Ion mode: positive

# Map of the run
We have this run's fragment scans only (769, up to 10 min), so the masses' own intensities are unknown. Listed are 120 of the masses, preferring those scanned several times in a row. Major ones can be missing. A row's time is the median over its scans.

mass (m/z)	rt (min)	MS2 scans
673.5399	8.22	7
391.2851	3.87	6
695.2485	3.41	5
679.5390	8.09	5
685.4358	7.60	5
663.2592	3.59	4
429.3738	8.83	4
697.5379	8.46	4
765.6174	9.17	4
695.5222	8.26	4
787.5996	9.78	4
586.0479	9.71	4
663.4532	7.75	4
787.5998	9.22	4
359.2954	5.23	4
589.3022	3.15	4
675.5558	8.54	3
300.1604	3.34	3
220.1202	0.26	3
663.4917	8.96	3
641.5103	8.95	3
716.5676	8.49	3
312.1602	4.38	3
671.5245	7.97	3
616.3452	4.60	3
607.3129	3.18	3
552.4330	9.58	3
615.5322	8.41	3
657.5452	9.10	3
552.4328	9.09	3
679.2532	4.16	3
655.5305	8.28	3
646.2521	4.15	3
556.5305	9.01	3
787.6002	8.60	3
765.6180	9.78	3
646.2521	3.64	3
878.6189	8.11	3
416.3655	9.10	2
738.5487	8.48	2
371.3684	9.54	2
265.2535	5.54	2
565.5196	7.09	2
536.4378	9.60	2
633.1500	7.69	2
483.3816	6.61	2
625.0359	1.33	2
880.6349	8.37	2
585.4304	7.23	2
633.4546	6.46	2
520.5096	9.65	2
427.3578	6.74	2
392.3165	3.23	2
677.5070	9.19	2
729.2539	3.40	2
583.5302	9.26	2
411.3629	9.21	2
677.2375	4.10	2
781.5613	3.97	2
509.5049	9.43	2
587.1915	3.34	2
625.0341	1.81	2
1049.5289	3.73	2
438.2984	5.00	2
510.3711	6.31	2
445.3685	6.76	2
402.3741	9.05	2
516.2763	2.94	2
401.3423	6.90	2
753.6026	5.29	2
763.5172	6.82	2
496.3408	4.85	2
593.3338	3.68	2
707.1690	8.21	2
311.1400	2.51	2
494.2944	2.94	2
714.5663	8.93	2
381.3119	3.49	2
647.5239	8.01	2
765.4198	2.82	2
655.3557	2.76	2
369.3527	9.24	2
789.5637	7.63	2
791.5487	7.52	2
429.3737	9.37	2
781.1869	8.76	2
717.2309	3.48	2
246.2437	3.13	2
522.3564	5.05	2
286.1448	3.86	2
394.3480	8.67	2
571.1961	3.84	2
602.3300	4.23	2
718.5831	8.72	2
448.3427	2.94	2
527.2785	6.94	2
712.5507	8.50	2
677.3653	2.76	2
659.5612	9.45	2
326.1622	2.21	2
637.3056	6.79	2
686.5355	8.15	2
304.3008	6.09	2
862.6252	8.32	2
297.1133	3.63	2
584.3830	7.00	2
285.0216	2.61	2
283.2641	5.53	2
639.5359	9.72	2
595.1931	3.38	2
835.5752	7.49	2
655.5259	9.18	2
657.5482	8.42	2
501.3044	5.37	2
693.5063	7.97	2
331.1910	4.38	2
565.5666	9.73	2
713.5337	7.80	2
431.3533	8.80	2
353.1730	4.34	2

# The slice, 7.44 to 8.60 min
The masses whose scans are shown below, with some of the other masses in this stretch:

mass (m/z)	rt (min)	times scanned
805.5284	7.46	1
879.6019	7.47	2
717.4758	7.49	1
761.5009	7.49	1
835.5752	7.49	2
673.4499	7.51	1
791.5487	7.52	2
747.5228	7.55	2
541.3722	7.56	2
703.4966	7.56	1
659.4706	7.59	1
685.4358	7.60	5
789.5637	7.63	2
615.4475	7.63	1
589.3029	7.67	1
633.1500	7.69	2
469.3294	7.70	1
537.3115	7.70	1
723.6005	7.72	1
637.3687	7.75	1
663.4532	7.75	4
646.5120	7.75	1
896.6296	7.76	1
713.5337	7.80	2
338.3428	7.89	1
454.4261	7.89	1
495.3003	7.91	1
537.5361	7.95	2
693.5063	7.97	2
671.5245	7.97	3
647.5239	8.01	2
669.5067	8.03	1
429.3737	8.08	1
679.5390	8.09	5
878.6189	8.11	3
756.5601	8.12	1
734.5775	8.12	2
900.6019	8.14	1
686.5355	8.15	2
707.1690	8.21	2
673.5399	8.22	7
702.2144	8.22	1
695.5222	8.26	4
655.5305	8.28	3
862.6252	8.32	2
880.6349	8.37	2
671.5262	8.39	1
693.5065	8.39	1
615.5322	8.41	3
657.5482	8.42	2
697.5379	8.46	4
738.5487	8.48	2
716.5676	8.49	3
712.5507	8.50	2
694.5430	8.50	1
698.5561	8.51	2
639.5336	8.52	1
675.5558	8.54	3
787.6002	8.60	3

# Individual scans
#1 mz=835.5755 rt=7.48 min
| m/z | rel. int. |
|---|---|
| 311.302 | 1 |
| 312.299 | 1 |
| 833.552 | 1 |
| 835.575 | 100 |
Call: Best ion formula, uncertain: C42H84NaO14+. Another ion of the same compound would help confirm this.

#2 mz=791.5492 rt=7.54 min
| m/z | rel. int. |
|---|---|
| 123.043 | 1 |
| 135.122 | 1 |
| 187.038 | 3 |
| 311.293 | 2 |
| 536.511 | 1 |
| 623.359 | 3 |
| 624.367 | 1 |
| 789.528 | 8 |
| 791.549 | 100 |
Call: Best ion formula, uncertain: C40H80NaO13+. Another ion of the same compound would help confirm this.

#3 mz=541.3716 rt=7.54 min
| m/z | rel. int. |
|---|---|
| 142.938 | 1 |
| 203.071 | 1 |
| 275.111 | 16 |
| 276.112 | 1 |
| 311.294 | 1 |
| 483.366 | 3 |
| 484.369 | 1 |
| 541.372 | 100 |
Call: Fragments: 483.366 C26H52NaO6+, 275.111 C10H20NaO7+. [M+Na]+ of C28H54O8; probably CCCCCCCCCCCCCCCCCC(=O)OCCOCCOCCOCCOCC(=O)O or a near isomer. Estimated probability 0.74. Likely class: Carboxylic acids and derivatives.

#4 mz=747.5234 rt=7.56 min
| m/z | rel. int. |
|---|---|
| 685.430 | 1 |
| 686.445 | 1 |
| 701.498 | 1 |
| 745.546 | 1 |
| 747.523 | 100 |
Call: Best ion formula, uncertain: C38H76NaO12+. A better scan would help confirm this.

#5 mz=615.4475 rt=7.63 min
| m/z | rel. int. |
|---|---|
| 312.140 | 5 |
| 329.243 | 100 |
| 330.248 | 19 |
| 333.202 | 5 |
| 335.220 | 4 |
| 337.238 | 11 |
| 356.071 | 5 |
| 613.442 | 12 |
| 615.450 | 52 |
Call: Likely siloxane background ion. A better scan would help confirm this. Estimated probability 0.93.

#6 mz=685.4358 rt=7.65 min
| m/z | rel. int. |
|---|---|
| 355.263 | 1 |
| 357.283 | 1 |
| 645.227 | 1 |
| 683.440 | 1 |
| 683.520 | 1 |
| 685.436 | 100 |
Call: Ion formula C42H63NaO4P+; adduct and structure open. Another ion of the same compound would help confirm this.

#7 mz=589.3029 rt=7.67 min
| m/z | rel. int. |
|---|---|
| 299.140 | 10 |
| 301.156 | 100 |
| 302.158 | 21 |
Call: Peaks explained: 301.156 C17H21N2O3+, 299.140 C17H19N2O3+. Ion C33H41N4O6+, likely [M+H]+ of C33H40N4O6; structure open. Estimated probability 0.78. Likely class: Tetrapyrroles and derivatives.
Candidates for C33H40N4O6 [M+H]+, with the chance of each:
  0.25 CCC1=C(C)C(=Cc2[nH]c(Cc3[nH]c(C=C4NC(=O)C(CC)=C4C)c(C)c3CCC(=O)O)c(CCC(=O)O)c2C)NC1=O
  0.20 CCC1=C(C)C(=Cc2[nH]c(Cc3[nH]c(C=C4NC(=O)C(C)=C4CC)c(C)c3CCC(=O)O)c(CCC(=O)O)c2C)NC1=O
  0.06 CCC1=C(C)C(=O)N=C1Cc1[nH]c(Cc2[nH]c(CC3=NC(=O)C(C)=C3CC)c(C)c2CCC(=O)O)c(CCC(=O)O)c1C
  0.04 CCC1=C(C)C(=O)NC1=Cc1[nH]c(Cc2[nH]c(CC3=NC(=O)C(C)=C3CC)c(CCC(=O)O)c2C)c(C)c1CCC(=O)O
  0.45 none of these

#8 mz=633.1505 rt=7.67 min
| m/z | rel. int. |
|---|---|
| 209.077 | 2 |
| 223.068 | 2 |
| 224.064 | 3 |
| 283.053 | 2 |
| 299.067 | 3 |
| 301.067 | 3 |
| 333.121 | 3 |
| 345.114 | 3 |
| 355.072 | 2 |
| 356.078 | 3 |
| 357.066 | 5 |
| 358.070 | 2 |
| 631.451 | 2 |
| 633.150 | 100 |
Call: Likely siloxane background ion. A better scan would help confirm this. Estimated probability 0.93.

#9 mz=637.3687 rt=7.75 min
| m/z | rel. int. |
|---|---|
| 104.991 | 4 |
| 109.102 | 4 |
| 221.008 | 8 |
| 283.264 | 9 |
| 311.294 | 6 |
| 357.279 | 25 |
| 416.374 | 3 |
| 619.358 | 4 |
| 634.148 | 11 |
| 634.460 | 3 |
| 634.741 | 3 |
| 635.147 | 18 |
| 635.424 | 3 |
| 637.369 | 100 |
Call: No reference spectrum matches. No confident formula. Mass differences fit H2O to 619.358. Low-mass fragments fit 109.102 C8H13+.

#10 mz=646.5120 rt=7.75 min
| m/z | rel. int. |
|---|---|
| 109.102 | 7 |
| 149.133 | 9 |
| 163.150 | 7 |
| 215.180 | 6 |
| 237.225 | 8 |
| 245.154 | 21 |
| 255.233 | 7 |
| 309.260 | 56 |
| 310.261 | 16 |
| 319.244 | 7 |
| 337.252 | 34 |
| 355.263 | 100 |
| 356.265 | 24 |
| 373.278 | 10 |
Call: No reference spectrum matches. No confident formula. Low-mass fragments fit 163.150 C12H19+, 149.133 C11H17+, 109.102 C8H13+.

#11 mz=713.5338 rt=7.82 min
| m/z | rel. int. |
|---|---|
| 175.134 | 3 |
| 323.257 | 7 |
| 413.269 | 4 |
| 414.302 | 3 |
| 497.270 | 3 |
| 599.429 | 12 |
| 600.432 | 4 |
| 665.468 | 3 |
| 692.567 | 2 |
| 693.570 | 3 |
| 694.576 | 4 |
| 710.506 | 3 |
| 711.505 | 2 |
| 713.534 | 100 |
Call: Best ion formula, uncertain: C42H74NaO7+. Another ion of the same compound would help confirm this.

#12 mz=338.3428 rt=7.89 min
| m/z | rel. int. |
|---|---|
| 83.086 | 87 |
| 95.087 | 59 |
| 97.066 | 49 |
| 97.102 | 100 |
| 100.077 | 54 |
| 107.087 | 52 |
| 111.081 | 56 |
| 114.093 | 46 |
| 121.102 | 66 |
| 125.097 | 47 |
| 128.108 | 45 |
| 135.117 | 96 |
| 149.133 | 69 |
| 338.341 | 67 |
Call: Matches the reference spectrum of FA 22:1 amide: C22H43NO, ion [M+H]+. Compound class: fatty acid amide.

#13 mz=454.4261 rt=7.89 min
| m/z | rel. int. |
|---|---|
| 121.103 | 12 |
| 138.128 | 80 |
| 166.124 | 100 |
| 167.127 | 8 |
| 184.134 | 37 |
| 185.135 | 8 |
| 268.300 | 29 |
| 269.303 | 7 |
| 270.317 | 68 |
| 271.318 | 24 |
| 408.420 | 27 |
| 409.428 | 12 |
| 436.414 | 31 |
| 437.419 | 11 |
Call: Fragments: 270.317 C18H40N+, 268.300 C18H38N+, 184.134 C10H18NO2+, 166.124 C10H16NO+, 138.128 C9H16N+. [M+H]+ of C28H55NO3; a weak lead is 10-(octadecylamino)-10-oxodecanoic acid, CCCCCCCCCCCCCCCCCCNC(=O)CCCCCCCCC(=O)O or something close to it. Estimated probability 0.69. Likely class: Fatty Acyls.

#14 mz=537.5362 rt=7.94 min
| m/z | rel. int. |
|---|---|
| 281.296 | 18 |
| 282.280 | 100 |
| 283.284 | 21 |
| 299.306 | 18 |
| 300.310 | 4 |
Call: Peaks explained: 299.306 C18H39N2O+, 282.280 C18H36NO+, 281.296 C18H37N2+. [M+H]+ of C34H68N2O2; a weak lead is N-[2-(hexadecanoylamino)ethyl]hexadecanamide, CCCCCCCCCCCCCCCC(=O)NCCNC(=O)CCCCCCCCCCCCCCC or something close to it. Estimated probability 0.68. Likely class: Fatty Acyls.

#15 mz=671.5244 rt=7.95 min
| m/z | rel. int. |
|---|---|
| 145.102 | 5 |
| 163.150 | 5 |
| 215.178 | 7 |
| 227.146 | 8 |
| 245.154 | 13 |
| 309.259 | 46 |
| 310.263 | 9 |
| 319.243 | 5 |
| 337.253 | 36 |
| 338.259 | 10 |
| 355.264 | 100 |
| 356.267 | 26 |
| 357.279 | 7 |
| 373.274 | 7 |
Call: Assigned ions: 355.264 C24H35O2+, 337.253 C24H33O+, 245.154 C16H21O2+. [M+H]+ of C42H70O6. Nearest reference: *OC1CCC2(C)C(C1)CC(O)C1C2CC(O)C2(C)C(C(C)CCC(=O)O)CCC12 with * = one 18:2 acyl chain; the fit is partial.

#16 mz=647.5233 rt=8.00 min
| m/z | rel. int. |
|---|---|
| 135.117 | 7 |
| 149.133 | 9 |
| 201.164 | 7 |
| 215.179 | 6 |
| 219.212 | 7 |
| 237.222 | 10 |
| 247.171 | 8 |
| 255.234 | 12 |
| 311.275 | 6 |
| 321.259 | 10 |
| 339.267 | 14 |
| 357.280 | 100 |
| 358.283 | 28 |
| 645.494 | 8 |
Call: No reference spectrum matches. No confident formula. Low-mass fragments fit 149.133 C11H17+, 135.117 C10H15+.

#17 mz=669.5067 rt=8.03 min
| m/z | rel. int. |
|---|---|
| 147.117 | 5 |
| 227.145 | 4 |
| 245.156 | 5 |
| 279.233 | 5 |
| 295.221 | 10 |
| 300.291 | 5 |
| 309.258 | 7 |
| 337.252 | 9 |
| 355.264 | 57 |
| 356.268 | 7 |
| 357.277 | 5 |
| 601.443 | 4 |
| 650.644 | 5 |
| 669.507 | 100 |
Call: Fragment formulas: 357.277 C22H38NaO2+, 337.252 C22H34NaO+, 245.156 C16H21O2+. Best ion formula, uncertain: C40H70NaO6+. Estimated probability 0.56.
Candidates for C40H70O6 [M+Na]+, with the chance of each:
  0.21 CCCCCCCCCCCCCCCC(=O)OC1CCC2(C)C(C1)CC(O)C1C2CC(O)C2(C)C(C(C)CCC(=O)O)CCC12
  0.06 CCCCCCCCCCCCCCCC(=O)C1CC(O)CC2CC(O)C3C(CC(O)C4(C)C(C(C)CCC(=O)O)CCC34)C21C
  0.73 none of these

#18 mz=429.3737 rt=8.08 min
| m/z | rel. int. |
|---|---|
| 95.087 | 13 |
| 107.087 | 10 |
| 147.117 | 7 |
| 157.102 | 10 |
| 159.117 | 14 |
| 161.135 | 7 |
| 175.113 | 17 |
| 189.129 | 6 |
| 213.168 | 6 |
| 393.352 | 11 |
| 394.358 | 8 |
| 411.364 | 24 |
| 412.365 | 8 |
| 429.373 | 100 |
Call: Assigned ions: 411.364 C29H47O+, 175.113 C12H15O+, 95.087 C7H11+. Ion C29H49O2+, likely [M+H]+ of C29H48O2; structure open. Estimated probability 0.85. Likely class: Steroids and steroid derivatives.
Candidates for C29H48O2 [M+H]+, with the chance of each:
  0.23 CCC(CCC(C)C1CCC2C3C(=O)C=C4CC(O)CCC4(C)C3CCC12C)C(C)C
  0.10 6alpha-hydroxystigmast-4-en-3-one, CCC(CCC(C)C1CCC2C3CC(O)C4=CC(=O)CCC4(C)C3CCC12C)C(C)C
  0.05 CCC(CCC(C)C1CCC2C3C(C=O)=C4CC(O)CCC4(C)C3CCC12C)C(C)C
  0.62 none of these

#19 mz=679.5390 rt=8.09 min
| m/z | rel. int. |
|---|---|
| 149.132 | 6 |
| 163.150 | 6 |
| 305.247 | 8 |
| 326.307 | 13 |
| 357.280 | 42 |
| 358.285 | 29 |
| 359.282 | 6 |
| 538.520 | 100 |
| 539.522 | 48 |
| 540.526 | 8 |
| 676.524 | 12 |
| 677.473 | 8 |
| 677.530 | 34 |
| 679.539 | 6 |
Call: A weak lead: PE-Cer 34:0;O3, C36H75N2O7P, [M+H]+. A better scan would help confirm this. Estimated probability 0.58.

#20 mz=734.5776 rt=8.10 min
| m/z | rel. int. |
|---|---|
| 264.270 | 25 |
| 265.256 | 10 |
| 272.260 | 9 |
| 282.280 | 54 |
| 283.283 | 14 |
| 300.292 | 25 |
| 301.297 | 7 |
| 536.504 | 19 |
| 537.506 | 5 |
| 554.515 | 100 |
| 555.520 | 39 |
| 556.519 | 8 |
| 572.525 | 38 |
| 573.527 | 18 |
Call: Peaks explained: 554.515 C34H68NO4+, 282.280 C18H36NO+. Ion C40H80NO10+, likely [M+H]+ of C40H79NO10; structure open. Estimated probability 0.99. Likely class: Sphingolipids.

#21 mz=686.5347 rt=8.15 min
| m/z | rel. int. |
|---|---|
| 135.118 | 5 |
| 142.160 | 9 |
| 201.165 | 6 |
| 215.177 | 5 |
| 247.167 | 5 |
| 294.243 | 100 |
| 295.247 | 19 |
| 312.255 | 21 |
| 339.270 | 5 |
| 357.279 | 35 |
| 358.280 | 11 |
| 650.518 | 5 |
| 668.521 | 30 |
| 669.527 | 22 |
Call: Best ion formula, uncertain: C42H72NO6+. A better scan would help confirm this. Estimated probability 0.73.

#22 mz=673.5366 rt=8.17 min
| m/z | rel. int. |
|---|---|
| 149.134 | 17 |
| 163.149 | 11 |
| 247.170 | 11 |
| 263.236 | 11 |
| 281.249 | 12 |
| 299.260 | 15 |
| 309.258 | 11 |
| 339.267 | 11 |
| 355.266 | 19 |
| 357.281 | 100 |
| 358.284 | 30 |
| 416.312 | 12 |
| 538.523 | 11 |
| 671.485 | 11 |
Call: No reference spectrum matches. No confident formula. Low-mass fragments fit 163.149 C12H19+, 149.134 C11H17+.

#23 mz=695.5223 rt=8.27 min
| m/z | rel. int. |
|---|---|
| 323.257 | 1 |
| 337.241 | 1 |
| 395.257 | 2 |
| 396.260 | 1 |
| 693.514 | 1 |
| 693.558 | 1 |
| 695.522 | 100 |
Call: Best ion formula, uncertain: C42H72NaO6+. Estimated probability 0.70.

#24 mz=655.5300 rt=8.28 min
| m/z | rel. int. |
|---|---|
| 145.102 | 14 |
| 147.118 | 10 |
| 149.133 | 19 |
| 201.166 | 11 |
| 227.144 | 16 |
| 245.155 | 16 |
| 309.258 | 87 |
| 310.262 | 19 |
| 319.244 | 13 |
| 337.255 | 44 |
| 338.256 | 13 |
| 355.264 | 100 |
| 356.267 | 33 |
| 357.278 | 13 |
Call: Fragment formulas: 355.264 C24H35O2+, 337.255 C24H33O+, 309.258 C23H33+. Ion C42H71O5+, likely [M+H]+ of C42H70O5; structure open. Estimated probability 0.95. Likely class: Steroids and steroid derivatives.
Candidates for C42H70O5 [M+H]+, with the chance of each:
  0.19 12-keto lithocholic acid-oleic acid, CCCCCCCCC=CCCCCCCCC(=O)OC1CCC2(C)C(CCC3C2CC(=O)C2(C)C(C(C)CCC(=O)O)CCC32)C1 (in silico)
  0.81 none of these

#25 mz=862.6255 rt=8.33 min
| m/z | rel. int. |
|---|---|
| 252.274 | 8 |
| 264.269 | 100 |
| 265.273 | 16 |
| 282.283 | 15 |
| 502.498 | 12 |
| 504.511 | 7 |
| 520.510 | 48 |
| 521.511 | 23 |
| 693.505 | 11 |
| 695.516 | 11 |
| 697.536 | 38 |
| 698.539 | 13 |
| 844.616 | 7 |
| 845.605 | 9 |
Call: Peaks explained: 520.510 C34H66NO2+, 264.269 C18H34N+. C46H87NO13, [M+H]+: Hex2Cer 18:1;O2/16:0 or an isomer (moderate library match). Double-bond positions are not determined. Belongs to dihexosylceramide.

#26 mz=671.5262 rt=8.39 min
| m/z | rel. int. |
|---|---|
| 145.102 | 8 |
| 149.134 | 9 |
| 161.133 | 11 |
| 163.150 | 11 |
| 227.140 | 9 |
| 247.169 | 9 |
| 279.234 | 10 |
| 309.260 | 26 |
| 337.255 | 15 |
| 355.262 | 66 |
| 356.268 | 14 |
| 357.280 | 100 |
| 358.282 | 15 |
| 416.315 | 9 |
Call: Peaks explained: 357.280 C24H37O2+, 337.255 C24H33O+, 309.260 C23H33+, 279.234 C18H31O2+, 163.150 C12H19+, 161.133 C12H17+. [M+H]+ of C42H70O6; probably cholic acid-C18:2, CCCCCC=CCC=CCCCCCCCC(=O)OC1CCC2(C)C(C1)CC(O)C1C2CC(O)C2(C)C(C(C)CCC(=O)O)CCC12 or a near isomer. Estimated probability 0.74. Likely class: Steroids and steroid derivatives.

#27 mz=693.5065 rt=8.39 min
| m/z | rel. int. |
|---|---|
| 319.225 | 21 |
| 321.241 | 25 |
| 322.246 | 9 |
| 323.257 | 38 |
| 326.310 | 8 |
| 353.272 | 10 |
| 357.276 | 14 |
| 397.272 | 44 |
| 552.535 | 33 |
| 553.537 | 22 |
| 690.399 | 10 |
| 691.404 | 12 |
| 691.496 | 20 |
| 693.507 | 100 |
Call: Elutes with scan 26, and the two masses fit one molecule, C42H70O6, as [M+H]+ there and [M+Na]+ here. [M+Na]+ of C42H70O6; probably cholic acid-C18:2, CCCCCC=CCC=CCCCCCCCC(=O)OC1CCC2(C)C(C1)CC(O)C1C2CC(O)C2(C)C(C(C)CCC(=O)O)CCC12 or a near isomer. Estimated probability 0.72. Likely class: Steroids and steroid derivatives. Another ion of the same compound would help confirm this.

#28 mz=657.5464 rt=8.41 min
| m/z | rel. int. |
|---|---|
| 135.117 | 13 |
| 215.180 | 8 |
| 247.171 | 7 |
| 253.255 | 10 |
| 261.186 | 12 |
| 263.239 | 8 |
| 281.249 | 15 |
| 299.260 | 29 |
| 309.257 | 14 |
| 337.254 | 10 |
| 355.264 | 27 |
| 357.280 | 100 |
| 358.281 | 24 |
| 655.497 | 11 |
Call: Ion C42H73O5+, likely [M+H]+ of C42H72O5; structure open. Estimated probability 0.77. Likely class: Steroids and steroid derivatives.

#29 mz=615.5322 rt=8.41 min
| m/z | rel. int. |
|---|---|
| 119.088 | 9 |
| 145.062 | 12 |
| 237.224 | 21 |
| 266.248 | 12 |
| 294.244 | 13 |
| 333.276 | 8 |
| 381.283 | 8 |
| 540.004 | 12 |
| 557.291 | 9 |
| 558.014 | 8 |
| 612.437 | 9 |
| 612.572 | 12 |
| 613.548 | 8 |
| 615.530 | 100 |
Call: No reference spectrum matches. No confident formula. Low-mass fragments fit 145.062 C5H9N2O3+.

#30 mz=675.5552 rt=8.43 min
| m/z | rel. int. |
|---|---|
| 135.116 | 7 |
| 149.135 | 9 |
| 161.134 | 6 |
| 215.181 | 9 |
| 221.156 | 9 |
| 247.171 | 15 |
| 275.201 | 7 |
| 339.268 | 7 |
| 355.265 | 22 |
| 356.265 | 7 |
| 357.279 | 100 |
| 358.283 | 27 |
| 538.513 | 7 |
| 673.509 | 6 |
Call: Fragments: 355.265 C24H35O2+, 247.171 C16H23O2+. Best ion formula, uncertain: C42H75O6+.

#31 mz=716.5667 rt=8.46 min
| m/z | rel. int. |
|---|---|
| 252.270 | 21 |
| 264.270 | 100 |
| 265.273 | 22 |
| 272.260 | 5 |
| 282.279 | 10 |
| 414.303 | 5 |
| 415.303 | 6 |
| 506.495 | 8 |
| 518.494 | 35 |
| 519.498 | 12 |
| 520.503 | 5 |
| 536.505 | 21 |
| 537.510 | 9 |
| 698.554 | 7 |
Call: Assigned ions: 518.494 C34H64NO2+, 264.270 C18H34N+. Ion C40H78NO9+, likely [M+H]+ of C40H77NO9; structure open. Estimated probability 1.00. Likely class: Sphingolipids.

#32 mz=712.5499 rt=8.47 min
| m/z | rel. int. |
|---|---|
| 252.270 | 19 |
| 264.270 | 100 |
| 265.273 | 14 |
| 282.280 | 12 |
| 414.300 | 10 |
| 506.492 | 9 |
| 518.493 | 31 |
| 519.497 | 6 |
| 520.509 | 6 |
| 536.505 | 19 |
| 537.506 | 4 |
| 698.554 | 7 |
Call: Assigned ions: 536.505 C34H66NO3+, 264.270 C18H34N+. Best ion formula, uncertain: C44H74NO6+. Estimated probability 0.69.
Candidates for C44H73NO6 [M+H]+, with the chance of each:
  0.40 CCCCCC=CCC=CCCCCCCCC(=O)OC1CCC2(C)C(CCC3C2CC(O)C2(C)C(C(C)CCC(=O)NCC(=O)O)CCC32)C1
  0.60 none of these

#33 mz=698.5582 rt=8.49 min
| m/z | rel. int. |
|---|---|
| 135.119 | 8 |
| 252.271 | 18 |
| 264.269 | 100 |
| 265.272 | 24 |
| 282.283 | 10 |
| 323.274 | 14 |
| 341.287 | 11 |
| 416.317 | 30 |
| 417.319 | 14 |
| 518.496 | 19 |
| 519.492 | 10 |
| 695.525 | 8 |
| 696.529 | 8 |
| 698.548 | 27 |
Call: Elutes with scan 31, and the two masses fit one molecule, C40H77NO9, as [M+H]+ there and [M+H-H2O]+ here. Without that clue: Fragment formulas: 518.496 C34H64NO2+, 341.287 C24H37O+, 323.274 C24H35+, 264.269 C18H34N+, 252.271 C17H34N+, 135.119 C10H15+. HexCer 18:1;O2/16:1, C40H75NO8, [M+H]+; hexosylceramide by its class-specific fragments. Double-bond positions are not determined.

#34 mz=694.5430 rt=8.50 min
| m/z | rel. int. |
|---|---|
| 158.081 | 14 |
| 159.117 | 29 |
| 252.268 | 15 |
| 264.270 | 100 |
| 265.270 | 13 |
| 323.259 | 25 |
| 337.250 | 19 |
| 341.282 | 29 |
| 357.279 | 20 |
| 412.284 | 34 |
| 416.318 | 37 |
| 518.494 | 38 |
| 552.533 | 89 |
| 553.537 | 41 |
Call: Assigned ions: 518.494 C34H64NO2+, 264.270 C18H34N+. Best ion formula, uncertain: C44H72NO5+. Estimated probability 0.55.

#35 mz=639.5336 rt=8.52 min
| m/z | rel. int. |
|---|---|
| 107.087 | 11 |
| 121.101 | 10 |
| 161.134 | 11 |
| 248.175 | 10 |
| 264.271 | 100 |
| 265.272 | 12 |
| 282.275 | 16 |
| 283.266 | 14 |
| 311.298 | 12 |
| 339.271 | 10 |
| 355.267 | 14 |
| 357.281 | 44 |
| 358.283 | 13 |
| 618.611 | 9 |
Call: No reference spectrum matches. No confident formula. Low-mass fragments fit 107.087 C8H11+.

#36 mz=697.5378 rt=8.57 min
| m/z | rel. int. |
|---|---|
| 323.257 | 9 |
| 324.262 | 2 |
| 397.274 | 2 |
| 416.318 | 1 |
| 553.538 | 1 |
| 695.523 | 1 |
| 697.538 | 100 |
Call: Fragments: 553.538 C39H69O+, 397.274 C24H38NaO3+, 323.257 C18H36NaO3+. Ion C42H74NaO6+, likely [M+Na]+ of C42H74O6; structure open. Estimated probability 0.79. Likely class: Steroids and steroid derivatives.
Candidates for C42H74O6 [M+Na]+, with the chance of each:
  0.14 CCCCCCC(O)CCCCCCCCCCC(=O)OC1CCC2(C)C(CCC3C2CC(O)C2(C)C(C(C)CCC(=O)O)CCC32)C1 (in silico)
  0.04 CCCCCCC(O)CCCCCCCCCCC(=O)OC1CCC2(C)C(C1)CC(O)C1C2CCC2(C)C(C(C)CCC(=O)O)CCC12 (in silico)
  0.82 none of these

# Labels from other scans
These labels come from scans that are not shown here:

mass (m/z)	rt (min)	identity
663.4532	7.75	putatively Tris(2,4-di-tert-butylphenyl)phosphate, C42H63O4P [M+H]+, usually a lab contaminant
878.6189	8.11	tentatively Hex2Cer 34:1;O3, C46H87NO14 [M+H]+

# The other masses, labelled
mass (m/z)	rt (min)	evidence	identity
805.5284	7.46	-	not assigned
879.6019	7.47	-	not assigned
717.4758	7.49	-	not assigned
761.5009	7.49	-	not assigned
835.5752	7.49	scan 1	tentatively C42H84NaO14+
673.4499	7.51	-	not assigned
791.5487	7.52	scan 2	tentatively C40H80NaO13+
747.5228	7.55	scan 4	tentatively C38H76NaO12+
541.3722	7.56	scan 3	likely CCCCCCCCCCCCCCCCCC(=O)OCCOCCOCCOCCOCC(=O)O or an isomer, C28H54O8 [M+Na]+, usually a lab contaminant
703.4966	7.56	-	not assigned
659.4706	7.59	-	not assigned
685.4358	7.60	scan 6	probably C42H63NaO4P+
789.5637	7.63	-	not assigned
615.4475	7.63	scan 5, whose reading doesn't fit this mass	not assigned
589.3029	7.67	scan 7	probably C33H40N4O6 [M+H]+
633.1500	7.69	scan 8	probably a siloxane background ion
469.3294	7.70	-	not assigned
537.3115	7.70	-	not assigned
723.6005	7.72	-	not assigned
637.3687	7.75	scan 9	not assigned
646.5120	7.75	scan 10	not assigned
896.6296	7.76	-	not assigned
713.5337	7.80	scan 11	tentatively C42H74NaO7+
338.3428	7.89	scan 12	putatively FA 22:1 amide, C22H43NO [M+H]+, usually a lab contaminant
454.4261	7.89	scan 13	tentatively 10-(octadecylamino)-10-oxodecanoic acid or an isomer, C28H55NO3 [M+H]+, usually a lab contaminant
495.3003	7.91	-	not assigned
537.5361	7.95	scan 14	tentatively N-[2-(hexadecanoylamino)ethyl]hexadecanamide or an isomer, C34H68N2O2 [M+H]+, usually a lab contaminant
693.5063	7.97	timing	probably [M+Na]+ of the molecule that gives 671.5245 (C42H70O6)
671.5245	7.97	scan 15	probably C42H70O6 [M+H]+
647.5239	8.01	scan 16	not assigned
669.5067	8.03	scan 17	tentatively C40H70NaO6+
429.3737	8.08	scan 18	probably C29H48O2 [M+H]+
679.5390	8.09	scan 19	tentatively PE-Cer 34:0;O3, C36H75N2O7P [M+H]+
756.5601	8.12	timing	probably [M+Na]+ of the molecule that gives 734.5775 (C40H79NO10)
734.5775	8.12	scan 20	probably C40H79NO10 [M+H]+
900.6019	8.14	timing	probably [M+Na]+ of the molecule that gives 878.6189 (tentatively Hex2Cer 34:1;O3)
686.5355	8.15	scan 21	tentatively C42H72NO6+
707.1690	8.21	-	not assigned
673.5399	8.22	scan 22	not assigned
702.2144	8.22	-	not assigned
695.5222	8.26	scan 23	tentatively C42H72NaO6+
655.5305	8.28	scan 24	probably C42H70O5 [M+H]+
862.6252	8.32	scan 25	tentatively Hex2Cer 18:1;O2/16:0 or an isomer, C46H87NO13 [M+H]+
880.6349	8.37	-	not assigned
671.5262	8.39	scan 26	likely cholic acid-C18:2 or an isomer, C42H70O6 [M+H]+
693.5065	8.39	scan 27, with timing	probably [M+Na]+ of the molecule that gives 671.5262 (likely cholic acid-C18:2 or an isomer)
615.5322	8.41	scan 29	not assigned
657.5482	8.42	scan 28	probably C42H72O5 [M+H]+
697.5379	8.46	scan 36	probably C42H74O6 [M+Na]+
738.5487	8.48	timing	probably [M+Na]+ of the molecule that gives 716.5676 (C40H77NO9)
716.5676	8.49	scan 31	probably C40H77NO9 [M+H]+
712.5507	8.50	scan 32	tentatively C44H74NO6+
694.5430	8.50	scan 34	tentatively C44H72NO5+
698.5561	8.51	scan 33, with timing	HexCer 18:1;O2/16:1, C40H75NO8 [M+H]+, though it may just be [M+H-H2O]+ of the molecule that gives 716.5676 (C40H77NO9)
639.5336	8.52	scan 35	not assigned
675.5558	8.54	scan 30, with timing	probably [M+H]+ of the molecule that gives 697.5379 (C42H74O6)
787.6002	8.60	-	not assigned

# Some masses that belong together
- At 7.97 min, 2 masses probably come from one molecule, C42H70O6: 671.5245 [M+H]+ and 693.5063 [M+Na]+.
- At 8.11 min, 2 masses probably come from one molecule, tentatively Hex2Cer 34:1;O3 (C46H87NO14): 878.6189 [M+H]+ and 900.6019 [M+Na]+.
- At 8.12 min, 2 masses probably come from one molecule, C40H79NO10: 734.5775 [M+H]+ and 756.5601 [M+Na]+.
- At 8.39 min, 2 masses probably come from one molecule, likely cholic acid-C18:2 or an isomer (C42H70O6): 671.5262 [M+H]+ and 693.5065 [M+Na]+.
- At 8.46 min, 2 masses probably come from one molecule, C42H74O6: 697.5379 [M+Na]+ and 675.5558 [M+H]+.
- At 8.49 min, 2 masses probably come from one molecule, C40H77NO9: 716.5676 [M+H]+ and 738.5487 [M+Na]+.